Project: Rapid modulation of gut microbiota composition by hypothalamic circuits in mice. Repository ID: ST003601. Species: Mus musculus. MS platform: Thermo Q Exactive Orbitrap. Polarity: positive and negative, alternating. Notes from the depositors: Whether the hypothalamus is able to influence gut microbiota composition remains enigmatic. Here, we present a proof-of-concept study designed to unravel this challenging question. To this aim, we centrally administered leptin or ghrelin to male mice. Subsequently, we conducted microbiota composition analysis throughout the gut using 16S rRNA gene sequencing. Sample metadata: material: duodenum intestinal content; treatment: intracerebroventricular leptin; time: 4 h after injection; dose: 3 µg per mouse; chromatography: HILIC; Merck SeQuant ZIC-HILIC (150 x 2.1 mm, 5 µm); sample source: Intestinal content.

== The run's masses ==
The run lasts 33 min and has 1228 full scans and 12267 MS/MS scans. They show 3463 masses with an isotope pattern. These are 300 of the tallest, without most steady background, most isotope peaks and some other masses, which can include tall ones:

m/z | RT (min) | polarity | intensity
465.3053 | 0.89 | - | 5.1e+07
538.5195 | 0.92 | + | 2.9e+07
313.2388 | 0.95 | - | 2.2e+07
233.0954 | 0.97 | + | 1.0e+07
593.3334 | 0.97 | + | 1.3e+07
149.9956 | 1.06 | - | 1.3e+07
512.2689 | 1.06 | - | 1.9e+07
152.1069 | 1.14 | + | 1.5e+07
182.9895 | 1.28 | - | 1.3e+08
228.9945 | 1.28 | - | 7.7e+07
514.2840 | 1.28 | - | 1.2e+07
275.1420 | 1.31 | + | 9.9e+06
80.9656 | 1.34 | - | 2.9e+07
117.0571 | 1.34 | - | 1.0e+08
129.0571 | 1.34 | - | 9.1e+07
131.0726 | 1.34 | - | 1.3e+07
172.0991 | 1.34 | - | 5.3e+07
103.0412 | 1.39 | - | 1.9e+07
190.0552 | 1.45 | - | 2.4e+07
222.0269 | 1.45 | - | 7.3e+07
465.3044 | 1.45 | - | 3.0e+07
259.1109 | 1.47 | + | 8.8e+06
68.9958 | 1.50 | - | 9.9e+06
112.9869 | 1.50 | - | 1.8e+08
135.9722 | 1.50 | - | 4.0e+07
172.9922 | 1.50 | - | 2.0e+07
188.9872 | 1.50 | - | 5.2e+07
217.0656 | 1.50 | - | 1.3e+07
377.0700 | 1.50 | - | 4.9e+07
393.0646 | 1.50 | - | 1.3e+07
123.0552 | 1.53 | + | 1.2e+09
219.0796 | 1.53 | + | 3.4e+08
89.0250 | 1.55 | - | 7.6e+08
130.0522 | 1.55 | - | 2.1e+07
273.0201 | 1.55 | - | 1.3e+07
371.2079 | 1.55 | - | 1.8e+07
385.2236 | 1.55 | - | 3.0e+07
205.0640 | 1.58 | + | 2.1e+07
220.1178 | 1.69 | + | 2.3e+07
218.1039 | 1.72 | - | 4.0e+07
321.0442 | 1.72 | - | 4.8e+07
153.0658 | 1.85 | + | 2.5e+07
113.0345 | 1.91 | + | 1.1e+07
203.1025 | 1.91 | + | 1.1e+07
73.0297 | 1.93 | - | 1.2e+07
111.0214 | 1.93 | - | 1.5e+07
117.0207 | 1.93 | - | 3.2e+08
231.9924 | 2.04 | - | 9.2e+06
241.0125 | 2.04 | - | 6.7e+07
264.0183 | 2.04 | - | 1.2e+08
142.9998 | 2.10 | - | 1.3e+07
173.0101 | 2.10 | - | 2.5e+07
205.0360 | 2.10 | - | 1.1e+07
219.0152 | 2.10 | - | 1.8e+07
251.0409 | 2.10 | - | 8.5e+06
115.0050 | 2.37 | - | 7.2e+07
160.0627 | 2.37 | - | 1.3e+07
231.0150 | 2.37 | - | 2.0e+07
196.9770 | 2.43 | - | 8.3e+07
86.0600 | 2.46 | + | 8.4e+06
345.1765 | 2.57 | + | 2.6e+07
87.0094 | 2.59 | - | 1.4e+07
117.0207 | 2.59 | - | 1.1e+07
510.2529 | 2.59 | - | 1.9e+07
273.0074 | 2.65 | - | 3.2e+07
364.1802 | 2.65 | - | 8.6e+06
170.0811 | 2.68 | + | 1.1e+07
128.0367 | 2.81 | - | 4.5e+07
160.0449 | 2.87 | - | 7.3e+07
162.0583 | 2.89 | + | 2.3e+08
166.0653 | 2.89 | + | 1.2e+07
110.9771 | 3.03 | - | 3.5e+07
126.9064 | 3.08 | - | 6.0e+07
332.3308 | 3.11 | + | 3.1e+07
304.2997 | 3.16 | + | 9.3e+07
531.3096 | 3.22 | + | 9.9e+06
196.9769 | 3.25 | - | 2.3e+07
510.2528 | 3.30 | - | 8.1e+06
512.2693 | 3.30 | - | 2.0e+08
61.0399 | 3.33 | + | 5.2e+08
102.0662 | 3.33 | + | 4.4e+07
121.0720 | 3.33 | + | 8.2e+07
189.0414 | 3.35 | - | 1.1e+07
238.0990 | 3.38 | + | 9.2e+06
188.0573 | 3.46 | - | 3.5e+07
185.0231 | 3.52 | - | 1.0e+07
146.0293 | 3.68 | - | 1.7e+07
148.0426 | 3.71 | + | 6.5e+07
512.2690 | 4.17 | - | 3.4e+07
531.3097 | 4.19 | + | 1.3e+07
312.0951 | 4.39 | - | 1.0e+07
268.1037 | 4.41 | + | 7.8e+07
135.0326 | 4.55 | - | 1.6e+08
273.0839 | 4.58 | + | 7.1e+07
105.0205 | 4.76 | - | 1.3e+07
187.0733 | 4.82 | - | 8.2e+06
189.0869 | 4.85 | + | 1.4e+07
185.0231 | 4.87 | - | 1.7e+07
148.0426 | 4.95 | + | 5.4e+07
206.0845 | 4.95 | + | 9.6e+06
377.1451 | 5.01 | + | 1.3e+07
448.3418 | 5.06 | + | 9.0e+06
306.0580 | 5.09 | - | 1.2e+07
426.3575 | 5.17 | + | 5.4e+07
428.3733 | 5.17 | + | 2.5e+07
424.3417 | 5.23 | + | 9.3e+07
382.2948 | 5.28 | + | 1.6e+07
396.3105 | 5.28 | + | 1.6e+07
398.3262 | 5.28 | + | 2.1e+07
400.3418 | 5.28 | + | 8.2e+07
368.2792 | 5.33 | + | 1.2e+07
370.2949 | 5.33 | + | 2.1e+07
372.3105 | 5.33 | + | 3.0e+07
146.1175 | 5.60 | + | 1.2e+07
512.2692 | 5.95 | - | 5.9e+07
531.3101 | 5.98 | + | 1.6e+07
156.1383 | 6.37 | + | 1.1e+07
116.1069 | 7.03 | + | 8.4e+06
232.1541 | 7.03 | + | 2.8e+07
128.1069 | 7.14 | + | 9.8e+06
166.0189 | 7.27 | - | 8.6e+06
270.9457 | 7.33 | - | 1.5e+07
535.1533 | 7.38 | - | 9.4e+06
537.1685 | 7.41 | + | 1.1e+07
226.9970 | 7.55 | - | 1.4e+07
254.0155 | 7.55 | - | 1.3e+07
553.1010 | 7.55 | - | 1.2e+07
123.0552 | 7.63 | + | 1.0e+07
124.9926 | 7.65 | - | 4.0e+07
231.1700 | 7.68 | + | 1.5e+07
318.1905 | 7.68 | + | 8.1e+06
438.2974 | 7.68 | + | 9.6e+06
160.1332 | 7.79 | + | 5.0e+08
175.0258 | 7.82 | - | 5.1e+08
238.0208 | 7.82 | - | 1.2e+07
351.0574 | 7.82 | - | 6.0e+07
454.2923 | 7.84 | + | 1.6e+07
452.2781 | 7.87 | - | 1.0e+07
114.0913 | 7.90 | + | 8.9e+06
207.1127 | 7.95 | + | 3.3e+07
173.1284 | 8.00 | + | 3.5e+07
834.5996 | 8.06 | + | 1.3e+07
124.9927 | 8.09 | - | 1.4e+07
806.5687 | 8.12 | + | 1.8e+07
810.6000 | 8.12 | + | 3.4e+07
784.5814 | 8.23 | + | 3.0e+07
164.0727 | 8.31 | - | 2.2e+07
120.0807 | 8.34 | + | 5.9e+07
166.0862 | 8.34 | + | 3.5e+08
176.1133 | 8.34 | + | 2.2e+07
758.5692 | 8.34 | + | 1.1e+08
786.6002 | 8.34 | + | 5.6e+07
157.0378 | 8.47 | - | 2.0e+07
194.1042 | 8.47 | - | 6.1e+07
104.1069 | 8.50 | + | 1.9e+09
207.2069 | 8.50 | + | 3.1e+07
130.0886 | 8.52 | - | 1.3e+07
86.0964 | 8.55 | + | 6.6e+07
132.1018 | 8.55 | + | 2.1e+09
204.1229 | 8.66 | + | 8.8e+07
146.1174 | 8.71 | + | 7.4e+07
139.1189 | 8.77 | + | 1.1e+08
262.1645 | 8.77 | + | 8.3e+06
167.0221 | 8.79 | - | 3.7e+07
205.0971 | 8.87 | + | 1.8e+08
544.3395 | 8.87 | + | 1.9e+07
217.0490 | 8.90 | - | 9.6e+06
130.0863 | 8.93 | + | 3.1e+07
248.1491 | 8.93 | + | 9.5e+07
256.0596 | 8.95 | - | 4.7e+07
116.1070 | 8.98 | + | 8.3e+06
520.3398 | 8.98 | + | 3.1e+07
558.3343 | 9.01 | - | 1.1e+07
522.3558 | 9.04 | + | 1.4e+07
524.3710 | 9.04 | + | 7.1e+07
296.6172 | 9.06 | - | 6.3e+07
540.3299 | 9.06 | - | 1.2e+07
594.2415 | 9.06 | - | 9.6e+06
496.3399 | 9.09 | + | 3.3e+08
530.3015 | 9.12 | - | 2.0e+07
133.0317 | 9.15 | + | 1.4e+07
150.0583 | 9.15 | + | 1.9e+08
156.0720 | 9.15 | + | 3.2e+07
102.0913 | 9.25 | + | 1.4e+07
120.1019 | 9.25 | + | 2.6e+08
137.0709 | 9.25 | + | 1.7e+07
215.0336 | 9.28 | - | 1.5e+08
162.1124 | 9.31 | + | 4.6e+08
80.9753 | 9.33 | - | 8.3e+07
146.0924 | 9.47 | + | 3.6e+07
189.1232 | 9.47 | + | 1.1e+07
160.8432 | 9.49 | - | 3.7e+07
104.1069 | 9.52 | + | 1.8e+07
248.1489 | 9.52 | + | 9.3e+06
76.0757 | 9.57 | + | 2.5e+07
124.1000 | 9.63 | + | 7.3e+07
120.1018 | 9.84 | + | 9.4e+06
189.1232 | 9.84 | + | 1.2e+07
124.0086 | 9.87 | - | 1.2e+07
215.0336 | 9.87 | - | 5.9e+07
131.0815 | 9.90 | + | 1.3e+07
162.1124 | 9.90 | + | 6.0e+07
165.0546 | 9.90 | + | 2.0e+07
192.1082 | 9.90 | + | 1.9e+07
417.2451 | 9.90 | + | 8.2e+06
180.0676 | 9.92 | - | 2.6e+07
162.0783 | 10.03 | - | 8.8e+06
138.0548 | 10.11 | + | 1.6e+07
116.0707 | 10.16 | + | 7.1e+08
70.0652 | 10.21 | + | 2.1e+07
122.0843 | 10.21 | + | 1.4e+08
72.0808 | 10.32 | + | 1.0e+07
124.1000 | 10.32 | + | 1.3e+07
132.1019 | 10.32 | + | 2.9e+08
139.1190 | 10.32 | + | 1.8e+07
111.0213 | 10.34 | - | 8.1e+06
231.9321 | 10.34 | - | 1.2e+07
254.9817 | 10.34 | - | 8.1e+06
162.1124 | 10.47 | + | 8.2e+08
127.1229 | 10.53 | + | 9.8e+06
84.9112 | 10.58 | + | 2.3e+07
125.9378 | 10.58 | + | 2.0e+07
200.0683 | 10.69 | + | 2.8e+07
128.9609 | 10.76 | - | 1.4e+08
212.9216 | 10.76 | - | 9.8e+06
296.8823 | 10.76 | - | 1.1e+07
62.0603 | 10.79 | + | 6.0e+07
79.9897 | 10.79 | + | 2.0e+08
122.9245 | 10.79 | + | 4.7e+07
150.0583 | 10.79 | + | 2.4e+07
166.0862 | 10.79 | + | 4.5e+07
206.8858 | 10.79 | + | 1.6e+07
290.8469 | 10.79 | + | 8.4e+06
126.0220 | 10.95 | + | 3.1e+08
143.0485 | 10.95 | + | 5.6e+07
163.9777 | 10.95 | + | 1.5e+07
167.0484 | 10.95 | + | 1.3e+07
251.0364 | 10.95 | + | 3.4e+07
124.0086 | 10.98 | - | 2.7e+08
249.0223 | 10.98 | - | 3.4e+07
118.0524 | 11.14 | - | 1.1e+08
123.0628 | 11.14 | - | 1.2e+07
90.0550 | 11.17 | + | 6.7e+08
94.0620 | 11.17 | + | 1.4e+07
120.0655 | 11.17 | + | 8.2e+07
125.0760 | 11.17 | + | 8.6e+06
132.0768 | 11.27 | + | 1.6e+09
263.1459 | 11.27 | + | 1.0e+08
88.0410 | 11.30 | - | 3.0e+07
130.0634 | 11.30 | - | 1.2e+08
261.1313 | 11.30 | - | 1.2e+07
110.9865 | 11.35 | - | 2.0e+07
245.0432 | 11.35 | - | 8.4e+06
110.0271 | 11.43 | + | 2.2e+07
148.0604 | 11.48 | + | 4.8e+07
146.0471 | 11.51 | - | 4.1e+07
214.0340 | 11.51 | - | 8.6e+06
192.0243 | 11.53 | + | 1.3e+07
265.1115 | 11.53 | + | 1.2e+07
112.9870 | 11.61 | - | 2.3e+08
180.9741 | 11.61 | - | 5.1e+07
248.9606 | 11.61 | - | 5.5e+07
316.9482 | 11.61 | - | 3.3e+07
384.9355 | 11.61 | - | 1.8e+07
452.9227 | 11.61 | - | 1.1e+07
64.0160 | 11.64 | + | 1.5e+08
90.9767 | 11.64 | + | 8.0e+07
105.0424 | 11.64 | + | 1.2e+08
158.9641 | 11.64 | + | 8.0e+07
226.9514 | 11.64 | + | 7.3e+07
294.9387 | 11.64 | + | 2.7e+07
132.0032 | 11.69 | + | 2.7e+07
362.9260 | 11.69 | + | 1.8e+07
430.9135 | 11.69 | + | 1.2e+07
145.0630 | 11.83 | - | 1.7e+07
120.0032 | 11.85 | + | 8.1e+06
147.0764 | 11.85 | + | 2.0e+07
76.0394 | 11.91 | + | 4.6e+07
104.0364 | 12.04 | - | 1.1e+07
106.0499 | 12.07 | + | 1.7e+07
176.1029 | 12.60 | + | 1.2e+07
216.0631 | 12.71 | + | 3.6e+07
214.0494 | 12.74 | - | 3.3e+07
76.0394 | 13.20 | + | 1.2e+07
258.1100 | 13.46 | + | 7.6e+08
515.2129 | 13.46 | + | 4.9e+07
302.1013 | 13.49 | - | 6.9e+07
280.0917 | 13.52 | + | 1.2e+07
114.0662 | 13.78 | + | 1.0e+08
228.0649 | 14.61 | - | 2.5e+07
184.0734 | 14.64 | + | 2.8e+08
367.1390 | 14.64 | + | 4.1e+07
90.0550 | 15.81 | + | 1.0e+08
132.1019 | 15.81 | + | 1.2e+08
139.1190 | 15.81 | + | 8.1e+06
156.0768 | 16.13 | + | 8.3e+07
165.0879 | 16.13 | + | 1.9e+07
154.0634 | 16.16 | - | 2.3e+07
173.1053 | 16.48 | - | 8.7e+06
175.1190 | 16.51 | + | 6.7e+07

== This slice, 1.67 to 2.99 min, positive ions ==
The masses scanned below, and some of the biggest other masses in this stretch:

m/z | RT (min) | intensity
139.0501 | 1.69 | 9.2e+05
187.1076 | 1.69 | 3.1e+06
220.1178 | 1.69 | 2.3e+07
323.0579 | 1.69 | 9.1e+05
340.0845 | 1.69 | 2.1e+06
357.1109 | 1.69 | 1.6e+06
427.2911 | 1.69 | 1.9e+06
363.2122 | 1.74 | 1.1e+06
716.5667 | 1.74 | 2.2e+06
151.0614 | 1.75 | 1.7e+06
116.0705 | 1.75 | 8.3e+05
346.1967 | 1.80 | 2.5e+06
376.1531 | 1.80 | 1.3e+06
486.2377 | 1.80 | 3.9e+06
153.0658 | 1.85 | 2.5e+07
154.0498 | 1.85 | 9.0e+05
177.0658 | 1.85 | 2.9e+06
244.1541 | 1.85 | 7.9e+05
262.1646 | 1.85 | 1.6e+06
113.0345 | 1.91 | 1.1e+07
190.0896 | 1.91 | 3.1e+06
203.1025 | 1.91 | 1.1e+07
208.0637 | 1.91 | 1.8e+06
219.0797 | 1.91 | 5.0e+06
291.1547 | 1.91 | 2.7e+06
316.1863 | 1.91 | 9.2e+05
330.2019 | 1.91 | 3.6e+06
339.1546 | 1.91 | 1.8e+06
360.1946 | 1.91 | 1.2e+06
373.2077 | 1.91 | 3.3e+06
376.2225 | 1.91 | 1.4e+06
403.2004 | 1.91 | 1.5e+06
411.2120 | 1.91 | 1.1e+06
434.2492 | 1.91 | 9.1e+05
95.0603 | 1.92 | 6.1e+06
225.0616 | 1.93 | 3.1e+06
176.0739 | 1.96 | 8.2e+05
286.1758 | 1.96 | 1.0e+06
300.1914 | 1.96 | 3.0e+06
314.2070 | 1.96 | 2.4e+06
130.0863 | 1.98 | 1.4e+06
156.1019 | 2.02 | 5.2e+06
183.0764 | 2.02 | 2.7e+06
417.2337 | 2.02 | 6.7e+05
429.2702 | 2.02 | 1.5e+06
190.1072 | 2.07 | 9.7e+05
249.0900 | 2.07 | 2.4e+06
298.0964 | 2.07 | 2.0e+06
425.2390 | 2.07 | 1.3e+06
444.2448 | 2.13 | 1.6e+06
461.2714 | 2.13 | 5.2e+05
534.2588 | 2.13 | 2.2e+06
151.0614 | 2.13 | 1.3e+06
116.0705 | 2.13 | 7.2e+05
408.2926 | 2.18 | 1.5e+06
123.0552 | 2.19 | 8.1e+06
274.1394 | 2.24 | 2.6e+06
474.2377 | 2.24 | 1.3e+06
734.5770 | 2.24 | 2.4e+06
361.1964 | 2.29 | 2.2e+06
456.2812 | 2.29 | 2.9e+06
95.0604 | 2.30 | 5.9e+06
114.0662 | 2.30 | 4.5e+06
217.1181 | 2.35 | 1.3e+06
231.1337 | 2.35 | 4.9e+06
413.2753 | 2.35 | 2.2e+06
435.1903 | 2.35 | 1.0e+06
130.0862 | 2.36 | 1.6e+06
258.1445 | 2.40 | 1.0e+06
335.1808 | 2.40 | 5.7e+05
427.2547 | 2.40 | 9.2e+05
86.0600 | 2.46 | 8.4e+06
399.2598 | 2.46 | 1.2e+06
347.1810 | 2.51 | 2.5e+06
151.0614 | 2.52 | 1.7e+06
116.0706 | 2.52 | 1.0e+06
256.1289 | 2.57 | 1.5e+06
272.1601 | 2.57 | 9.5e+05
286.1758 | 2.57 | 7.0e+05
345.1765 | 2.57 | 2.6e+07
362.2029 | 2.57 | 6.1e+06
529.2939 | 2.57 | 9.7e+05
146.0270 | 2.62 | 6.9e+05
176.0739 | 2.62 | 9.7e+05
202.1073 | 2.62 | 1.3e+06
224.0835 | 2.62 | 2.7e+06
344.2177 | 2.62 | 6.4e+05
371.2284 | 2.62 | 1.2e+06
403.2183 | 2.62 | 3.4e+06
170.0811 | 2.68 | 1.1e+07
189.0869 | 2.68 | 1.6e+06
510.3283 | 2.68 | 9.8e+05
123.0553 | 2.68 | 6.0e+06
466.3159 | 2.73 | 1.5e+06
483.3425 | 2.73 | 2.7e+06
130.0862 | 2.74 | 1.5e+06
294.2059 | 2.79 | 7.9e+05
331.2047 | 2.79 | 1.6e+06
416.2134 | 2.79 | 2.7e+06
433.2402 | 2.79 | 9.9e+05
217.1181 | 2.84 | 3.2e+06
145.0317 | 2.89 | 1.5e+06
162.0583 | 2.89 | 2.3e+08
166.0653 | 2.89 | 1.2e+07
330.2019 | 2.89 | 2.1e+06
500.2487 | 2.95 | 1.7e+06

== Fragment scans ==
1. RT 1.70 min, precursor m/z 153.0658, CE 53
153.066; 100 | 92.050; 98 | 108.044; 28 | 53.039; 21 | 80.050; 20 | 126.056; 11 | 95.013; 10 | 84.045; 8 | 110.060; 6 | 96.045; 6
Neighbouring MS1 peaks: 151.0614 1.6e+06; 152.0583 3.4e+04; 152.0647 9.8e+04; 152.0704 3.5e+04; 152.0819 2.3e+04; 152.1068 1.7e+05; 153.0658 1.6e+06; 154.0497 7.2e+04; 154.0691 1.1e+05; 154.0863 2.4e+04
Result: Peaks explained: 108.044 C6H6NO+, 92.050 C6H6N+. [M+H]+ of C7H8N2O2; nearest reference Cn1ccc(=O)c(C(=N)O)c1, or a close isomer. (Organoheterocyclic compounds > Pyridines and derivatives)

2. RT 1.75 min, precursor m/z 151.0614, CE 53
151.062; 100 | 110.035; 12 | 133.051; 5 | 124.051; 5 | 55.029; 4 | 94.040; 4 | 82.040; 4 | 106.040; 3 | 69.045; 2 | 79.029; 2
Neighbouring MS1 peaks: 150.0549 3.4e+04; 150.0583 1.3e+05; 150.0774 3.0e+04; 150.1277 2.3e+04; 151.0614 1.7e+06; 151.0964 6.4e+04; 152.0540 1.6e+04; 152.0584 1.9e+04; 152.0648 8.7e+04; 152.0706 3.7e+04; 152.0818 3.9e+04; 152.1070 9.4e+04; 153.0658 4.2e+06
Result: Level 3: related to the [M+H]+ ion of Hypoxanthine, O=c1[nH]cnc2[nH]cnc12, with +CH2 (+14.0157 Da). Ion C6H7N4O+, neutral C6H6N4O. The formula is firmer than the structure.

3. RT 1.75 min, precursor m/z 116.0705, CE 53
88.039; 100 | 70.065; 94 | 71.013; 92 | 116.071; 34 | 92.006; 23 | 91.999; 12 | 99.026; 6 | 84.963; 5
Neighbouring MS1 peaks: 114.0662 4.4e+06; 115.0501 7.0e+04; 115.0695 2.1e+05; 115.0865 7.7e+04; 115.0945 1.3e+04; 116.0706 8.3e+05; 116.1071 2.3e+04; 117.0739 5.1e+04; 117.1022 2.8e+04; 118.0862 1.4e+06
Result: Likely formula C5H9NO2 ([M+H]+, ion C5H10NO2+).

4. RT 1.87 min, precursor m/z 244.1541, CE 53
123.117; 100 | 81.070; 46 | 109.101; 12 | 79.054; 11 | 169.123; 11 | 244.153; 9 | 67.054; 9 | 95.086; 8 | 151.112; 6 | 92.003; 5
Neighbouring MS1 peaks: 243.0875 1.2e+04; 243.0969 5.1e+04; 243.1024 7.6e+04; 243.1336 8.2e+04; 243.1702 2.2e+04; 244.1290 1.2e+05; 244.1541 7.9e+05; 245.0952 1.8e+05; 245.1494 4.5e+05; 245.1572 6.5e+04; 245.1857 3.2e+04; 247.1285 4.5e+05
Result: The ion is C12H22NO4+. Likely class: Carboxylic acids and derivatives.

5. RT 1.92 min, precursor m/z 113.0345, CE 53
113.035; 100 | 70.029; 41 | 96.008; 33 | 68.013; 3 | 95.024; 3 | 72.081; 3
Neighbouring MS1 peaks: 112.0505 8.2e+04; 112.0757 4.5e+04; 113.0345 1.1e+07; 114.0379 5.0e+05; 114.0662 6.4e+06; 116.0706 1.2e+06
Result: Peaks explained: 96.008 C4H2NO2+, 70.029 C3H4NO+, 68.013 C3H2NO+. The ion is C4H5N2O2+.

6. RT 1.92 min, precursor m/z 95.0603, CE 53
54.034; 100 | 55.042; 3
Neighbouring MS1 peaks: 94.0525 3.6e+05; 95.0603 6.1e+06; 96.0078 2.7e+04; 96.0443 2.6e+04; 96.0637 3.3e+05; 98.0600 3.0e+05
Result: The ion is C5H7N2+.

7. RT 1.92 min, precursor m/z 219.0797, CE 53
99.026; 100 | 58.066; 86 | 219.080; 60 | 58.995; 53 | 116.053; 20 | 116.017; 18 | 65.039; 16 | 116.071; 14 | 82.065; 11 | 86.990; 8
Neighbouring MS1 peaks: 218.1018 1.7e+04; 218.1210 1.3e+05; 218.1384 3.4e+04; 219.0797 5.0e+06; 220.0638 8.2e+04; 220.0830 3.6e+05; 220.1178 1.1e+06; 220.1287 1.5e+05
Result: Likely formula C8H14N2O3S ([M+H]+, ion C8H15N2O3S+). Likely class: Carboxylic acids and derivatives.
Possible structures for C8H14N2O3S [M+H]+ (probability): CC1(C)NC(C(=O)NCC(=O)O)CS1 (in silico) (18%); CCC1NC(C(=O)NCC(=O)O)CS1 (in silico) (4%); not listed (78%)

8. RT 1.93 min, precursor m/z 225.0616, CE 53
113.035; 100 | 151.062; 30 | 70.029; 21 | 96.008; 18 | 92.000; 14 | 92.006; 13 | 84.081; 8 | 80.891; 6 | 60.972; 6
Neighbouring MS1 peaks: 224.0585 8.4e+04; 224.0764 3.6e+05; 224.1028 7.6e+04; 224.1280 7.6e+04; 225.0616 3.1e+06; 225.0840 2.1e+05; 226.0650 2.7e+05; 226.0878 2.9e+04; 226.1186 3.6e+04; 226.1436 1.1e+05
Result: Fragments: 151.062 C6H7N4O+, 113.035 C4H5N2O2+, 70.029 C3H4NO+. The ion is C8H9N4O4+.

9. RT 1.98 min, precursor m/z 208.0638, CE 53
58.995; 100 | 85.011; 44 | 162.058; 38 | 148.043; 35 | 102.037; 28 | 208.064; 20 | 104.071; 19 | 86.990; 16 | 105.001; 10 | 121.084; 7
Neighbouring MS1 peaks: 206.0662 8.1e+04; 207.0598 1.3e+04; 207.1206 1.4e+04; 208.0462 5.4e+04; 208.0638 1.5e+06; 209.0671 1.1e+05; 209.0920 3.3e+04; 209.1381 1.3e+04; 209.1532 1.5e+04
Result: Fragments: 162.058 C6H12NO2S+, 148.043 C5H10NO2S+, 104.071 C4H10NO2+, 102.037 C4H8NS+, 85.011 C4H5S+, 58.995 C2H3S+. Likely formula C7H13NO4S ([M+H]+, ion C7H14NO4S+). Likely class: Carboxylic acids and derivatives.
Possible structures for C7H13NO4S [M+H]+ (probability): CC(CC(=O)O)NC(CS)C(=O)O (in silico) (21%); COC(=O)C(C)NC(CS)C(=O)O (in silico) (3%); not listed (76%)

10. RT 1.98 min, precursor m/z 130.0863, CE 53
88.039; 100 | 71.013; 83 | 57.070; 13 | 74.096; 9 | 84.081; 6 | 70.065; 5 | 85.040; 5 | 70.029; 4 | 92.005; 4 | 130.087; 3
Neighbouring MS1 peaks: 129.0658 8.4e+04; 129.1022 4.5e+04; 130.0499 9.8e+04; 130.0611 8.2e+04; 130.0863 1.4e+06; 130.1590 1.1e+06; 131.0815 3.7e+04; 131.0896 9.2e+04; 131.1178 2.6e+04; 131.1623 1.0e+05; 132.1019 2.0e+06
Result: Likely formula C6H11NO2 ([M+H]+, ion C6H12NO2+).
Possible structures for C6H11NO2 [M+H]+ (probability): CC(C)NC(=O)C=CO (in silico) (9%); 3-propoxyprop-2-enamide, CCCOC=CC(N)=O (3%); 3-hydroxy-N-propylprop-2-enamide, CCCNC(=O)C=CO (3%); not listed (85%)

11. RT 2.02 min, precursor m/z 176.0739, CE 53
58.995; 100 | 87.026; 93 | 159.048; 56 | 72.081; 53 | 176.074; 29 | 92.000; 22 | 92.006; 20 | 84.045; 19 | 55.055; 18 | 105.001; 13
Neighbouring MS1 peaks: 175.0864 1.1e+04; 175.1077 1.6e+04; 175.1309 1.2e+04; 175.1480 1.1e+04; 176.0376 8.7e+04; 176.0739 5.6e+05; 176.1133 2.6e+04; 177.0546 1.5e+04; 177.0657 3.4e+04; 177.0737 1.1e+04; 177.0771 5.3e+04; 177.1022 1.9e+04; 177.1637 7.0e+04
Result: Assigned ions: 159.048 C7H11O2S+, 87.026 C4H7S+, 58.995 C2H3S+. Likely formula C7H13NO2S ([M+H]+, ion C7H14NO2S+). Likely class: Carboxylic acids and derivatives.
Possible structures for C7H13NO2S [M+H]+ (probability): 2-propyl-1,3-thiazolidine-4-carboxylic acid, CCCC1NC(C(=O)O)CS1 (14%); 2-propan-2-yl-1,3-thiazolidine-4-carboxylic acid, CC(C)C1NC(C(=O)O)CS1 (8%); not listed (78%)

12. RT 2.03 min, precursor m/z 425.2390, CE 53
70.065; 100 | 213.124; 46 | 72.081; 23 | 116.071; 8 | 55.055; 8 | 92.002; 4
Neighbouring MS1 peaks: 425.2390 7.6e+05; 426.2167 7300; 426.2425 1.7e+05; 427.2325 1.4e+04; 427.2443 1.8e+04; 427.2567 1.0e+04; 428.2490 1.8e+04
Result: Peaks explained: 213.124 C10H17N2O3+, 116.071 C5H10NO2+, 72.081 C4H10N+, 70.065 C4H8N+. Likely formula C20H32N4O6 ([M+H]+, ion C20H33N4O6+). Likely class: Polypeptides.
Possible structures for C20H32N4O6 [M+H]+ (probability): CC(=O)NC(C)C(=O)NC(C(=O)N1CCCC1C(=O)N1CCCC1C(=O)O)C(C)C (in silico) (17%); not listed (83%)

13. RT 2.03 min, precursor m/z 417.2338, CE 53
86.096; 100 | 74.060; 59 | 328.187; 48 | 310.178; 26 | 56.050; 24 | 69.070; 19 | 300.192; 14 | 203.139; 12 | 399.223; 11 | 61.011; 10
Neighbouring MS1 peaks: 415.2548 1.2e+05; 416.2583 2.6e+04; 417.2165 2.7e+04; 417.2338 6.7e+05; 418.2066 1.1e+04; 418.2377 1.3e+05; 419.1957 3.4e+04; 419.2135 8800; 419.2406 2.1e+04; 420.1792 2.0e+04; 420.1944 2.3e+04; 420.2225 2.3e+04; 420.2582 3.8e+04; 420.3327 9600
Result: Likely formula C18H32N4O7 ([M+H]+, ion C18H33N4O7+).
Possible structures for C18H32N4O7 [M+H]+ (probability): CCC(C)C(NC(=O)C(NC(=O)C(C)NC(C)=O)C(C)O)C(=O)NC(C)C(=O)O (in silico) (17%); not listed (83%)

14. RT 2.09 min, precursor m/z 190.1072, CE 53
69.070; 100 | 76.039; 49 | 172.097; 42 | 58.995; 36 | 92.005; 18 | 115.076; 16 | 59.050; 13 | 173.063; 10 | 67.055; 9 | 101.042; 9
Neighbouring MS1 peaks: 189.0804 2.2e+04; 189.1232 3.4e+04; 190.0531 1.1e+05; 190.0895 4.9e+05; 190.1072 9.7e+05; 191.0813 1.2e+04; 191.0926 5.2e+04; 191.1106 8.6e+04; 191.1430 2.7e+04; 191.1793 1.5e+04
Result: Assigned ions: 172.097 C8H14NO3+, 76.039 C2H6NO2+, 69.070 C5H9+. The ion is C8H16NO4+. Likely class: Carboxylic acids and derivatives.

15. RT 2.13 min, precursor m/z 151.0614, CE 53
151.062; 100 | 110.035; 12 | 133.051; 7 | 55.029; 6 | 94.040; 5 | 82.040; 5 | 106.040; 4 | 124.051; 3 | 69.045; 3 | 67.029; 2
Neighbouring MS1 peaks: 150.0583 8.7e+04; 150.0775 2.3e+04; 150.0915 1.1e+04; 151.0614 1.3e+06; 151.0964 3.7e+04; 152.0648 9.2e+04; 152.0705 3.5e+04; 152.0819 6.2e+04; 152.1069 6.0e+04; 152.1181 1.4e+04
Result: Assigned product ions: 133.051 C6H5N4+, 110.035 C4H4N3O+, 106.040 C5H4N3+, 94.040 C4H4N3+, 82.040 C3H4N3+, 55.029 C2H3N2+. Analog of Hypoxanthine (O=c1[nH]cnc2[nH]cnc12); mass difference +14.0157, +CH2. That gives C6H6N4O ([M+H]+). The scaffold is a hypothesis.

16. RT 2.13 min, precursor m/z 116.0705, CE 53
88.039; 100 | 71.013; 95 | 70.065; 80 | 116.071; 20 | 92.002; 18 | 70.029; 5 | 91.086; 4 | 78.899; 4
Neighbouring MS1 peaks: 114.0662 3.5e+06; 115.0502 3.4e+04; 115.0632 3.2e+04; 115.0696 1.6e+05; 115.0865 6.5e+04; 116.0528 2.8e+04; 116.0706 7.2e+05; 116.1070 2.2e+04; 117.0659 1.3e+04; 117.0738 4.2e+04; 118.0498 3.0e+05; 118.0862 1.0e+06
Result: Likely formula C5H9NO2 ([M+H]+, ion C5H10NO2+).

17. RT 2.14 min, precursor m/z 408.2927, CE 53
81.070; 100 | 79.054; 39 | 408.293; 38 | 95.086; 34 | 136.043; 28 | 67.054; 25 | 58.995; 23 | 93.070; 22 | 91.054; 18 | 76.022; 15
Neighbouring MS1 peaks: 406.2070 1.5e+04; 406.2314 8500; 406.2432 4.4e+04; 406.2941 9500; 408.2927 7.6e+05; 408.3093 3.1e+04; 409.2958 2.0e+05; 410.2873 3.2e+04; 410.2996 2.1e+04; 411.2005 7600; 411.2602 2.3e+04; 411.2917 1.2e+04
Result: Assigned ions: 95.086 C7H11+, 81.070 C6H9+, 79.054 C6H7+. Likely formula C24H41NO2S ([M+H]+, ion C24H42NO2S+). Likely class: Prenol lipids.
Possible structures for C24H41NO2S [M+H]+ (probability): COC(=O)C(N)CSCC=C(C)CCC=C(C)CCC=C(C)CCC=C(C)C (35%); COC(=O)C(CS)NCC=C(C)CCC=C(C)CCC=C(C)CCC=C(C)C (4%); COC(=O)C(N)CSC(C=C(C)CCC=C(C)C)CC=C(C)CCC=C(C)C (3%); not listed (58%)

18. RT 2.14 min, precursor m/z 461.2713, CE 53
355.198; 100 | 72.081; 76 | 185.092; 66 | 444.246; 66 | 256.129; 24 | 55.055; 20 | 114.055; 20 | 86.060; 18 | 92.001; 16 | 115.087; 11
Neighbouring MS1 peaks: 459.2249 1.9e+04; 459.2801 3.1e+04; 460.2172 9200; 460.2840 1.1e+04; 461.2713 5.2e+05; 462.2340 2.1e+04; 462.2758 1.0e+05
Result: Likely formula C19H33N5O7 ([M+NH4]+, ion C19H37N6O7+).
Possible structures for C19H33N5O7 [M+NH4]+ (probability): CC(=O)NC(C)C(=O)NC(C)C(=O)NC(C)C(=O)NC(C(=O)NC(C)C(=O)O)C(C)C (in silico) (15%); not listed (85%)

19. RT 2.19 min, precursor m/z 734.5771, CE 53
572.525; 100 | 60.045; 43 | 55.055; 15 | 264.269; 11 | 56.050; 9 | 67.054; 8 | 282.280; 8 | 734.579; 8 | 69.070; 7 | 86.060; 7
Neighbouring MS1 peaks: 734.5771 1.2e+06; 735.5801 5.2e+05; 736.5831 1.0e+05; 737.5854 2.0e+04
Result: Peaks explained: 572.525 C34H70NO5+, 264.269 C18H34N+, 60.045 C2H6NO+, 55.055 C4H7+. The ion is C40H80NO10+.

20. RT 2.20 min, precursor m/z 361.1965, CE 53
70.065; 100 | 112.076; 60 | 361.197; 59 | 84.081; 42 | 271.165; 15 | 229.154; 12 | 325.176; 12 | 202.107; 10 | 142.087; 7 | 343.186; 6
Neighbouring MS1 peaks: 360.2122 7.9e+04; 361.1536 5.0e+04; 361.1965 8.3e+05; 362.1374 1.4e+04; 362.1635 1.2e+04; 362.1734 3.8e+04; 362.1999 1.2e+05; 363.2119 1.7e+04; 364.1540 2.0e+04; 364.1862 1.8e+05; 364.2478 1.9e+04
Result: Assigned product ions: 112.076 C6H10NO+, 84.081 C5H10N+, 70.065 C4H8N+. Ion C16H29N2O7+; neutral C16H28N2O7, RDBE 4; structure open.

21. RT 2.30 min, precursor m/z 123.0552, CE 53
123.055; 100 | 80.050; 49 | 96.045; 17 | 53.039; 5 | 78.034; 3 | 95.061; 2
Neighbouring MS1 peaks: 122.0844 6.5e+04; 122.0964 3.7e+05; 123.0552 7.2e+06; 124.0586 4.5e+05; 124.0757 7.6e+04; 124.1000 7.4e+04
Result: [M+H]+ of Nicotinamide (C6H6N2O); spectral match. NC(=O)c1cccnc1

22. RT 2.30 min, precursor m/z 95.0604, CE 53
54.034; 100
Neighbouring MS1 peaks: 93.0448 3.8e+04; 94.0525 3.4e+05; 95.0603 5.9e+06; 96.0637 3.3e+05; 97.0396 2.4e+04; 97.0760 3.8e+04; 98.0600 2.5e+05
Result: The ion is C5H7N2+.

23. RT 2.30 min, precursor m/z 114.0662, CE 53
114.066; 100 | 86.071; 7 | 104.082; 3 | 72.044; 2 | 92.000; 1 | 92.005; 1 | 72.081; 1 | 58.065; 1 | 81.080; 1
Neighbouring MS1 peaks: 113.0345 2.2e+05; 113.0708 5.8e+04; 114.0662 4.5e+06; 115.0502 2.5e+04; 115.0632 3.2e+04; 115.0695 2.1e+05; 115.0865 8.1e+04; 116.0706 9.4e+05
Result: The ion is C4H8N3O+.
Possible structures (probability): Creatinine, Cn1cc(O)nc1N as [M+H]+ (14%); Creatine, CN(CC(=O)O)C(=N)N as [M+H-H2O]+ (12%); not listed (74%)

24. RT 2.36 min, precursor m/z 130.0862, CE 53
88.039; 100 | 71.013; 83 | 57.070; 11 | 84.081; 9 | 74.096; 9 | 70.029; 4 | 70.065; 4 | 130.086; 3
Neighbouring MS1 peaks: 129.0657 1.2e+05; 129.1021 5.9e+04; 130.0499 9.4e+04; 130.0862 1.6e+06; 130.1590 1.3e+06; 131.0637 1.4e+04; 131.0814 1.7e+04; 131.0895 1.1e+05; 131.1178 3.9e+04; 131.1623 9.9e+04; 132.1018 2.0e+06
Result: Fragments: 88.039 C3H6NO2+, 71.013 C3H3O2+, 57.070 C4H9+. The ion is C6H12NO2+.

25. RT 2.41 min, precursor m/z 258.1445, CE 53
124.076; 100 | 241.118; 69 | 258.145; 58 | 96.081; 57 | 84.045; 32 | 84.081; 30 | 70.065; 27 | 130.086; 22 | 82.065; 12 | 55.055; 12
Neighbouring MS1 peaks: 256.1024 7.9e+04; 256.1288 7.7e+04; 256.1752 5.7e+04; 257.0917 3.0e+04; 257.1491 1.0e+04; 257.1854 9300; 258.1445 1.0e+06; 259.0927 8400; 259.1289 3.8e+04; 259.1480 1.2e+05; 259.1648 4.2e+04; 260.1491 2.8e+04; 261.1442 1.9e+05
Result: Fragment formulas: 241.118 C11H17N2O4+, 124.076 C7H10NO+, 96.081 C6H10N+, 84.045 C4H6NO+. Ion formula probably C11H20N3O4+. Likely class: Carboxylic acids and derivatives.

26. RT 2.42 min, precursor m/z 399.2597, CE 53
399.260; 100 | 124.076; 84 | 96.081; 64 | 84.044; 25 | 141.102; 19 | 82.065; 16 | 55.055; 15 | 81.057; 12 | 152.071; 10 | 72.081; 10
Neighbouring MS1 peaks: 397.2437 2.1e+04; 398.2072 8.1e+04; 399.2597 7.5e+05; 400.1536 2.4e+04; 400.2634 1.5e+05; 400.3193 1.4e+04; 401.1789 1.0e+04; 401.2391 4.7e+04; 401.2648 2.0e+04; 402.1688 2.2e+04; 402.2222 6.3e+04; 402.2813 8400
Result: Formula only (level 4): C19H34N4O5, [M+H]+.

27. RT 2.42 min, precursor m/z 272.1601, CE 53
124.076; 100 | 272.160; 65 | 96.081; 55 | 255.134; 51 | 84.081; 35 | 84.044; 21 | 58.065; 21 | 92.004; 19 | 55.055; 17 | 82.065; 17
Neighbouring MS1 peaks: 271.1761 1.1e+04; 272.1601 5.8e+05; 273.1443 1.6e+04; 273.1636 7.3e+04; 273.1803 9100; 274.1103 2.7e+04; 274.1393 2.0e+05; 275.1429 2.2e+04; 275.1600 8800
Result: Assigned product ions: 124.076 C7H10NO+, 96.081 C6H10N+. Ion formula probably C12H22N3O4+.

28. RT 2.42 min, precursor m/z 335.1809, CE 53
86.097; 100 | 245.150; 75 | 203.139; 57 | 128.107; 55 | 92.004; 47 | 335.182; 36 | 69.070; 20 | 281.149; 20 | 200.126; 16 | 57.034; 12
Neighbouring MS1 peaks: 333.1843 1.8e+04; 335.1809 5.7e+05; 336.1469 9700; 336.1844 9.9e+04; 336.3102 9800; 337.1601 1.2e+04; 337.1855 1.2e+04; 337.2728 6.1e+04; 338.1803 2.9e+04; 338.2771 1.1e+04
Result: Mass differences fit 3 H2O to 281.149, C5H8O4 to 203.139. By mass alone: 128.107 C7H14NO+, 86.097 C5H12N+, 69.070 C5H9+, 57.034 C3H5O+. Commonly read as 86.097 (leucine or isoleucine immonium), though other structures fit. Formula candidates: C14H27N2O7+ 0.57.

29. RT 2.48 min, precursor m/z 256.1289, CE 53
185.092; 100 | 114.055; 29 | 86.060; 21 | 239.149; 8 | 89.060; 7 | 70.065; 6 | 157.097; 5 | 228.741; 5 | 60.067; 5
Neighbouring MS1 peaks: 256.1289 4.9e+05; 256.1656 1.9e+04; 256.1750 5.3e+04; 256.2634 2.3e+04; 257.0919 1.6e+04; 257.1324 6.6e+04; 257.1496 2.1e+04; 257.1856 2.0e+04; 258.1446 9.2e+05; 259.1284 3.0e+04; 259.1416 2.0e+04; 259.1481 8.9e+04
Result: Ion formula probably C11H18N3O4+. May be an in-source fragment.

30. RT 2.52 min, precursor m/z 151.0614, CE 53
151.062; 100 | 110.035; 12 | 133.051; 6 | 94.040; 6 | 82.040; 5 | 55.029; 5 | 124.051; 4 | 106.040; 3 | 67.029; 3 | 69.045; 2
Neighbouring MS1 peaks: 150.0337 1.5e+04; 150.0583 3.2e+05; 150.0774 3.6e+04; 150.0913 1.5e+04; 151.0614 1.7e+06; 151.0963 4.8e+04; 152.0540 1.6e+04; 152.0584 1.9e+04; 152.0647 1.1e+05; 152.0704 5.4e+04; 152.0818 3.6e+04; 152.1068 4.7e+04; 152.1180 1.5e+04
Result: Assigned product ions: 133.051 C6H5N4+, 124.051 C5H6N3O+, 110.035 C4H4N3O+, 94.040 C4H4N3+, 82.040 C3H4N3+, 55.029 C2H3N2+. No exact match. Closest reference: Hypoxanthine, O=c1[nH]cnc2[nH]cnc12 ([M+H]+ 137.0458), shifted by +14.0157 (+CH2). Ion C6H7N4O+, neutral C6H6N4O. The formula is firmer than the structure.

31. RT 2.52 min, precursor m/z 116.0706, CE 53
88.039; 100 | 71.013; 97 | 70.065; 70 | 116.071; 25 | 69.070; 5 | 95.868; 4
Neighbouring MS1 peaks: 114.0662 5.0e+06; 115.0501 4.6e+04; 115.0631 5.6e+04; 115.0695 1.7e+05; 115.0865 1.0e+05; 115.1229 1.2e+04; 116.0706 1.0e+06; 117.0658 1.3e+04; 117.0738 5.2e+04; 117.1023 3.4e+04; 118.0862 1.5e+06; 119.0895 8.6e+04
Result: Peaks explained: 88.039 C3H6NO2+, 71.013 C3H3O2+, 70.065 C4H8N+. Likely formula C5H9NO2 ([M+H]+, ion C5H10NO2+).

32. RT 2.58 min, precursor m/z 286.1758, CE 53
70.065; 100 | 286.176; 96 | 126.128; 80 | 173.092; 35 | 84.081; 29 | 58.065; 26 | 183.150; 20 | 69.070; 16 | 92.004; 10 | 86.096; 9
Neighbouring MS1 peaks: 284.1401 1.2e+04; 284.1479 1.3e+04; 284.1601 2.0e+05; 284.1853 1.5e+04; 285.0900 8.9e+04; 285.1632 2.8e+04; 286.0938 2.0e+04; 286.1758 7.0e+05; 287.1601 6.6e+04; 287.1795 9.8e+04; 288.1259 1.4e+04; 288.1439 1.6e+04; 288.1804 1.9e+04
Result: Ion formula probably C13H24N3O4+. This spectrum alone may not be enough to confirm it.
Possible structures for C13H23N3O4 [M+H]+ (probability): Ala-Pro-Val, CC(N)C(=O)N1CCCC1C(=O)NC(C(=O)O)C(C)C (47%); not listed (53%)

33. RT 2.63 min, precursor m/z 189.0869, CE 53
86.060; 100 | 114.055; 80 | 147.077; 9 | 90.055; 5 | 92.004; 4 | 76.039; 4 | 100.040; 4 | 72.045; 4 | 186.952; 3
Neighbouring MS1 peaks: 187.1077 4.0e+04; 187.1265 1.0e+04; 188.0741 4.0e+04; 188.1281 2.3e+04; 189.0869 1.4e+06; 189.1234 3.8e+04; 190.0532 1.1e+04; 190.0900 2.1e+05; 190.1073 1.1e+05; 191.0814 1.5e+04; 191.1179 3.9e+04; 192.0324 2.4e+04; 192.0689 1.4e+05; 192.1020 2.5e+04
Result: Likely formula C7H12N2O4 ([M+H]+, ion C7H13N2O4+). Likely class: Carboxylic acids and derivatives.
Possible structures for C7H12N2O4 [M+H]+ (probability): 2-[[(2R)-2-acetamidopropanoyl]amino]acetic acid, CC(=O)NC(C)C(=O)NCC(=O)O (16%); not listed (84%)

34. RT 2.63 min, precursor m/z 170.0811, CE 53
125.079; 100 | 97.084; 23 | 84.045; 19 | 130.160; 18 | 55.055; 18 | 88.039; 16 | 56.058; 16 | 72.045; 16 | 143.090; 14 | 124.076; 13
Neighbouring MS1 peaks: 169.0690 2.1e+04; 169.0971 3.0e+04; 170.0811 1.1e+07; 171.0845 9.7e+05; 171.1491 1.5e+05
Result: Mass differences fit CH2O2 to 124.076. The ion is C8H12NO3+. Much of the strong signal is not assigned to this ion.

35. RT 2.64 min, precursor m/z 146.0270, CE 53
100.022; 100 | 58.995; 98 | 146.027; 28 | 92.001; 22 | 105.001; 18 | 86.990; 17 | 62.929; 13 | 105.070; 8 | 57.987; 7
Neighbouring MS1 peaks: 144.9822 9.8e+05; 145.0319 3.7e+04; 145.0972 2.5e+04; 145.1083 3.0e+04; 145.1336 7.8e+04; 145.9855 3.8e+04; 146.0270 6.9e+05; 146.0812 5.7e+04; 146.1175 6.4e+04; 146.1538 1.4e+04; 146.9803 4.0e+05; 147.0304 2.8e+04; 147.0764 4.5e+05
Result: The ion is C5H8NO2S+. Likely class: Carboxylic acids and derivatives.

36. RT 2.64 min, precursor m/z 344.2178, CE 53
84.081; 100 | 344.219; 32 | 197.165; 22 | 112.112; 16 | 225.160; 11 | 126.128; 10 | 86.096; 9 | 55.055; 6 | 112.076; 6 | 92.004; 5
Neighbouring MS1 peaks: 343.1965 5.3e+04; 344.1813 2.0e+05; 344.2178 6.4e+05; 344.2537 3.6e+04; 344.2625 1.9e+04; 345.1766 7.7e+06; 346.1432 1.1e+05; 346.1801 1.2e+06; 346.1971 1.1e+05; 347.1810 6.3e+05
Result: Assigned ions: 197.165 C11H21N2O+, 84.081 C5H10N+. C16H30N3O5+ fits the precursor's mass; [M+H]+ of C16H29N3O5. Structure not assigned.

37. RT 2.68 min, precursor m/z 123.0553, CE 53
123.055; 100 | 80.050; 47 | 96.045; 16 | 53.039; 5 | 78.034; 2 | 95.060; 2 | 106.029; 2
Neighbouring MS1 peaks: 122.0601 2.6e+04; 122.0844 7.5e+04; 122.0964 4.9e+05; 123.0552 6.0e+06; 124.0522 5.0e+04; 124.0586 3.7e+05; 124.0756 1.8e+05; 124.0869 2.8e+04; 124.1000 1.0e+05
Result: Level 2: Nicotinamide | C6H6N2O | [M+H]+ | NC(=O)c1cccnc1. (Organoheterocyclic compounds > Pyridines and derivatives)

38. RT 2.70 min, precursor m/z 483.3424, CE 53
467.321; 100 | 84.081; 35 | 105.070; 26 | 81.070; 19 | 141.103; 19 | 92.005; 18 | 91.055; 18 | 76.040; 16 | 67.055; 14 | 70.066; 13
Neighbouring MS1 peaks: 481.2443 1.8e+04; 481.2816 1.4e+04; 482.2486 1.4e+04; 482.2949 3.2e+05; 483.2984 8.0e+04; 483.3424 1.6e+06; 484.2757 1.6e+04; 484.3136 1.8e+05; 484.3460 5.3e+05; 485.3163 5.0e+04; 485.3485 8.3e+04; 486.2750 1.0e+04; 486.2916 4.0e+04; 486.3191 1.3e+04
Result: Ion formula probably C26H47N2O6+.

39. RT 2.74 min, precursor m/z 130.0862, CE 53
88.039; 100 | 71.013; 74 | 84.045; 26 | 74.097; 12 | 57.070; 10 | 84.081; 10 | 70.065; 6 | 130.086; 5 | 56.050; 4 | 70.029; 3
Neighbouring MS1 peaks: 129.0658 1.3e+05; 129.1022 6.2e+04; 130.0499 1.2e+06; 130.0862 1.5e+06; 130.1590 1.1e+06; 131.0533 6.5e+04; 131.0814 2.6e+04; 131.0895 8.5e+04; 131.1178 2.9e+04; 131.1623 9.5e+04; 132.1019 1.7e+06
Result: Fragments: 88.039 C3H6NO2+, 84.045 C4H6NO+, 74.097 C4H12N+, 71.013 C3H3O2+. Likely formula C6H11NO2 ([M+H]+, ion C6H12NO2+).
Possible structures for C6H11NO2 [M+H]+ (probability): CC(C)NC(=O)C=CO (in silico) (9%); 3-propoxyprop-2-enamide, CCCOC=CC(N)=O (3%); 3-hydroxy-N-propylprop-2-enamide, CCCNC(=O)C=CO (3%); not listed (85%)

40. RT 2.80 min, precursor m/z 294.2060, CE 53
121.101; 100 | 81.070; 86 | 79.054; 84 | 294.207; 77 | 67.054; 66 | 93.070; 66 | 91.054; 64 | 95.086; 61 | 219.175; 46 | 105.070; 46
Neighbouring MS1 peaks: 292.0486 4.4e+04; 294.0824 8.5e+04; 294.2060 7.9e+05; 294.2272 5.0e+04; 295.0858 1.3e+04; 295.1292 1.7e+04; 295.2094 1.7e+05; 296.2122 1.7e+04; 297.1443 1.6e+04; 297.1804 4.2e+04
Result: Fragments: 121.101 C9H13+, 81.070 C6H9+. The ion is C17H28NO3+.

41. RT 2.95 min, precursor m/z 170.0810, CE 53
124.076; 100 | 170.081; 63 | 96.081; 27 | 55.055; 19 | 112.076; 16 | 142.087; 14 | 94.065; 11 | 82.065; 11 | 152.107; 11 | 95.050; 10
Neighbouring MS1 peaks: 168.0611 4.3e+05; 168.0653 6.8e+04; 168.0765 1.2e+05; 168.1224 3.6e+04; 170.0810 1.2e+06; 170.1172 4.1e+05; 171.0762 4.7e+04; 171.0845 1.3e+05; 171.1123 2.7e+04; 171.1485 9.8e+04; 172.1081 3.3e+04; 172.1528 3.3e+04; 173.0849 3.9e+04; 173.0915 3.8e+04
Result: Assigned product ions: 142.087 C7H12NO2+, 124.076 C7H10NO+, 112.076 C6H10NO+, 96.081 C6H10N+, 94.065 C6H8N+, 55.055 C4H7+. The ion is C8H12NO3+.

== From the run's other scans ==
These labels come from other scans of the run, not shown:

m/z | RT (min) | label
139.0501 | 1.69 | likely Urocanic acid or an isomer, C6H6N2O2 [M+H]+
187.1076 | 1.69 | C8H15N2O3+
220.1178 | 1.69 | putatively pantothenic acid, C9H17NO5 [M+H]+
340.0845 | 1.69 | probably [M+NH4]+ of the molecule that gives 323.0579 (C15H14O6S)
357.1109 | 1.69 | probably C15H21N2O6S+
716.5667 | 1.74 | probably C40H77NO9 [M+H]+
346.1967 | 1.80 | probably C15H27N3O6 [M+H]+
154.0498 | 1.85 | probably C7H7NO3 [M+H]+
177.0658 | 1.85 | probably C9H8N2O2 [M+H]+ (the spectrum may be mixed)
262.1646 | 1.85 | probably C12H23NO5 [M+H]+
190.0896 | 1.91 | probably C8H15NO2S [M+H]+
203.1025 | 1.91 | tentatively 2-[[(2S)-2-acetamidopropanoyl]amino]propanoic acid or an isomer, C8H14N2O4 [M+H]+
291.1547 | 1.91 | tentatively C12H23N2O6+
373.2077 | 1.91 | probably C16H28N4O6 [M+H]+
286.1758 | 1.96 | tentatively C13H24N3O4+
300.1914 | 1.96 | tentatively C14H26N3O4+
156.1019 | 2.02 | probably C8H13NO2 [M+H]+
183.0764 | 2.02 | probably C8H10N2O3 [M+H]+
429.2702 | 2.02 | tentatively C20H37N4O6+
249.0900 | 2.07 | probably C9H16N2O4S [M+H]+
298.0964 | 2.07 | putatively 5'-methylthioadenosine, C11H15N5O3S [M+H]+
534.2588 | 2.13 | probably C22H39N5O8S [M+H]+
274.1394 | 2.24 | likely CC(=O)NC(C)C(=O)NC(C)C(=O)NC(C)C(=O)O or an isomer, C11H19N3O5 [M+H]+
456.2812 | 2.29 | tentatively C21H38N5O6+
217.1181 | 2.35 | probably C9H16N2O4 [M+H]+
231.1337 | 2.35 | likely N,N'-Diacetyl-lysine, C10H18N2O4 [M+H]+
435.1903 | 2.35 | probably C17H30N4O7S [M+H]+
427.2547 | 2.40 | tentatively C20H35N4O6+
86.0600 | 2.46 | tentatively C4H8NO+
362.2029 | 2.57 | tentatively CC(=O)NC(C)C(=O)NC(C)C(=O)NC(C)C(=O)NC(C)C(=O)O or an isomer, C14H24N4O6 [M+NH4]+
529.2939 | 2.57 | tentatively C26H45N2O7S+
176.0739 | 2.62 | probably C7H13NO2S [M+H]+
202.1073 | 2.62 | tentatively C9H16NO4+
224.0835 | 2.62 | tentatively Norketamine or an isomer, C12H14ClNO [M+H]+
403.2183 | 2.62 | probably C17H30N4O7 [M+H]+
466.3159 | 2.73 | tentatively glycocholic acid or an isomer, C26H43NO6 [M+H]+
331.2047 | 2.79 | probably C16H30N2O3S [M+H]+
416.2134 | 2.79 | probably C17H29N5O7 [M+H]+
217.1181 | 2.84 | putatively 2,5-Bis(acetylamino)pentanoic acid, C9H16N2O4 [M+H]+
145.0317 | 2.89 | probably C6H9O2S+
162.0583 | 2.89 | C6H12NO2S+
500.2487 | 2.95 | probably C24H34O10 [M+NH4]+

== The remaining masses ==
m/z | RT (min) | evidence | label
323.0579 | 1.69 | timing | probably [M+H-NH3]+ of the molecule that gives 357.1109 (C15H17NO6S)
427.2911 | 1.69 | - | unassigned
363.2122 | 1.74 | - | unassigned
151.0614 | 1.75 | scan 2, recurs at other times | probably C6H6N4O [M+H]+ (perhaps background, or a peak's tail)
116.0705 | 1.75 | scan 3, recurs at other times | probably C5H9NO2 [M+H]+ (perhaps background, or a peak's tail)
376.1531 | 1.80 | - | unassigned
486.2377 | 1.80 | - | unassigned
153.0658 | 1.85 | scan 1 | tentatively Cn1ccc(=O)c(C(=N)O)c1 or an isomer, C7H8N2O2 [M+H]+
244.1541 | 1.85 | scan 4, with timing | probably [M+H-H2O]+ of the molecule that gives 262.1646 (C12H23NO5)
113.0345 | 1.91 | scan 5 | C4H5N2O2+
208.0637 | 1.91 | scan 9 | probably C7H13NO4S [M+H]+
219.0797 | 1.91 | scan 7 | probably C8H14N2O3S [M+H]+
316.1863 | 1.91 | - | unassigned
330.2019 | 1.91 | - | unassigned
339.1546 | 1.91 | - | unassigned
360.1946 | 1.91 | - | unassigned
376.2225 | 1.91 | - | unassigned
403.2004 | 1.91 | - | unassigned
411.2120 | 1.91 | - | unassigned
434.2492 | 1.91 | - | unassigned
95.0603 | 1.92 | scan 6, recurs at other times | C5H7N2+ (perhaps background, or a peak's tail)
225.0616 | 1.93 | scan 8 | C8H9N4O4+
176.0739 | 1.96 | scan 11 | probably C7H13NO2S [M+H]+
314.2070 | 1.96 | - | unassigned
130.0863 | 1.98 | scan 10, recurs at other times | probably C6H11NO2 [M+H]+ (perhaps background, or a peak's tail)
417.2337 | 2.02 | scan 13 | probably C18H32N4O7 [M+H]+
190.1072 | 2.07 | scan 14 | C8H16NO4+
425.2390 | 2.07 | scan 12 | probably C20H32N4O6 [M+H]+
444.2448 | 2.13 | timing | probably [M+H]+ of the molecule that gives 461.2714 (C19H33N5O7)
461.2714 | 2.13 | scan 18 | probably C19H33N5O7 [M+NH4]+
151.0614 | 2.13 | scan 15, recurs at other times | probably C6H6N4O [M+H]+ (perhaps background, or a peak's tail)
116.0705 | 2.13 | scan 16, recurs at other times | probably C5H9NO2 [M+H]+ (perhaps background, or a peak's tail)
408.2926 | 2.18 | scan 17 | probably C24H41NO2S [M+H]+
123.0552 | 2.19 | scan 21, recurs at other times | putatively Nicotinamide, C6H6N2O [M+H]+ (perhaps background, or a peak's tail)
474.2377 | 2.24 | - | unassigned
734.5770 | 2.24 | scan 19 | C40H80NO10+
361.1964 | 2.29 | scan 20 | C16H29N2O7+
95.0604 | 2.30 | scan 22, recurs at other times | C5H7N2+ (perhaps background, or a peak's tail)
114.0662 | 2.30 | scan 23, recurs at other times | C4H8N3O+ (perhaps background, or a peak's tail)
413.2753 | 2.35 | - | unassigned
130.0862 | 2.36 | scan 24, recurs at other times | C6H12NO2+ (perhaps background, or a peak's tail)
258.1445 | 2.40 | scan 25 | tentatively C11H20N3O4+
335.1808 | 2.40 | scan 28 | unassigned
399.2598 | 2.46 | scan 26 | probably C19H34N4O5 [M+H]+
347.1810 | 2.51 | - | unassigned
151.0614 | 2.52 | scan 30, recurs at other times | probably C6H6N4O [M+H]+ (perhaps background, or a peak's tail)
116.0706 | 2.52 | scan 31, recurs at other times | probably C5H9NO2 [M+H]+ (perhaps background, or a peak's tail)
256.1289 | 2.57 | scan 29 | tentatively C11H18N3O4+
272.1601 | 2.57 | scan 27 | tentatively C12H22N3O4+
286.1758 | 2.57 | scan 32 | tentatively C13H24N3O4+
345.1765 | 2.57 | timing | probably [M+H]+ of the molecule that gives 362.2029 (C14H24N4O6)
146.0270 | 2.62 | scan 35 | C5H8NO2S+
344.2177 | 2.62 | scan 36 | probably C16H29N3O5 [M+H]+
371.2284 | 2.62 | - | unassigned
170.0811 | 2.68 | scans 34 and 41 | probably C8H12NO3+ (the spectrum may be mixed)
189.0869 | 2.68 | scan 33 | probably C7H12N2O4 [M+H]+
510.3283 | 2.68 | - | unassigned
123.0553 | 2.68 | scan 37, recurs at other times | putatively Nicotinamide, C6H6N2O [M+H]+ (perhaps background, or a peak's tail)
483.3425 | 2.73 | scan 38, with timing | probably [M+NH4]+ of the molecule that gives 466.3159 (tentatively glycocholic acid or an isomer)
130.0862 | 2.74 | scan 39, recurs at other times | probably C6H11NO2 [M+H]+ (perhaps background, or a peak's tail)
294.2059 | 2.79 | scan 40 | C17H28NO3+
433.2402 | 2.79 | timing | probably [M+NH4]+ of the molecule that gives 416.2134 (C17H29N5O7)
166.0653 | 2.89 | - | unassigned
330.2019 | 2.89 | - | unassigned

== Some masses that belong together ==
- At 1.69 min, 2 masses probably come from one molecule, C15H17NO6S: 357.1109 [M+NH4]+ and 323.0579 [M+H-NH3]+.
- At 1.85 min, 2 masses probably come from one molecule, C12H23NO5: 262.1646 [M+H]+ and 244.1541 [M+H-H2O]+.
- At 2.13 min, 2 masses probably come from one molecule, C19H33N5O7: 461.2714 [M+NH4]+ and 444.2448 [M+H]+.
- At 2.57 min, 2 masses probably come from one molecule, tentatively CC(=O)NC(C)C(=O)NC(C)C(=O)NC(C)C(=O)NC(C)C(=O)O or an isomer (C14H24N4O6): 362.2029 [M+NH4]+ and 345.1765 [M+H]+.
- At 2.73 min, 2 masses probably come from one molecule, tentatively glycocholic acid or an isomer (C26H43NO6): 466.3159 [M+H]+ and 483.3425 [M+NH4]+.
- At 2.79 min, 2 masses probably come from one molecule, C17H29N5O7: 416.2134 [M+H]+ and 433.2402 [M+NH4]+.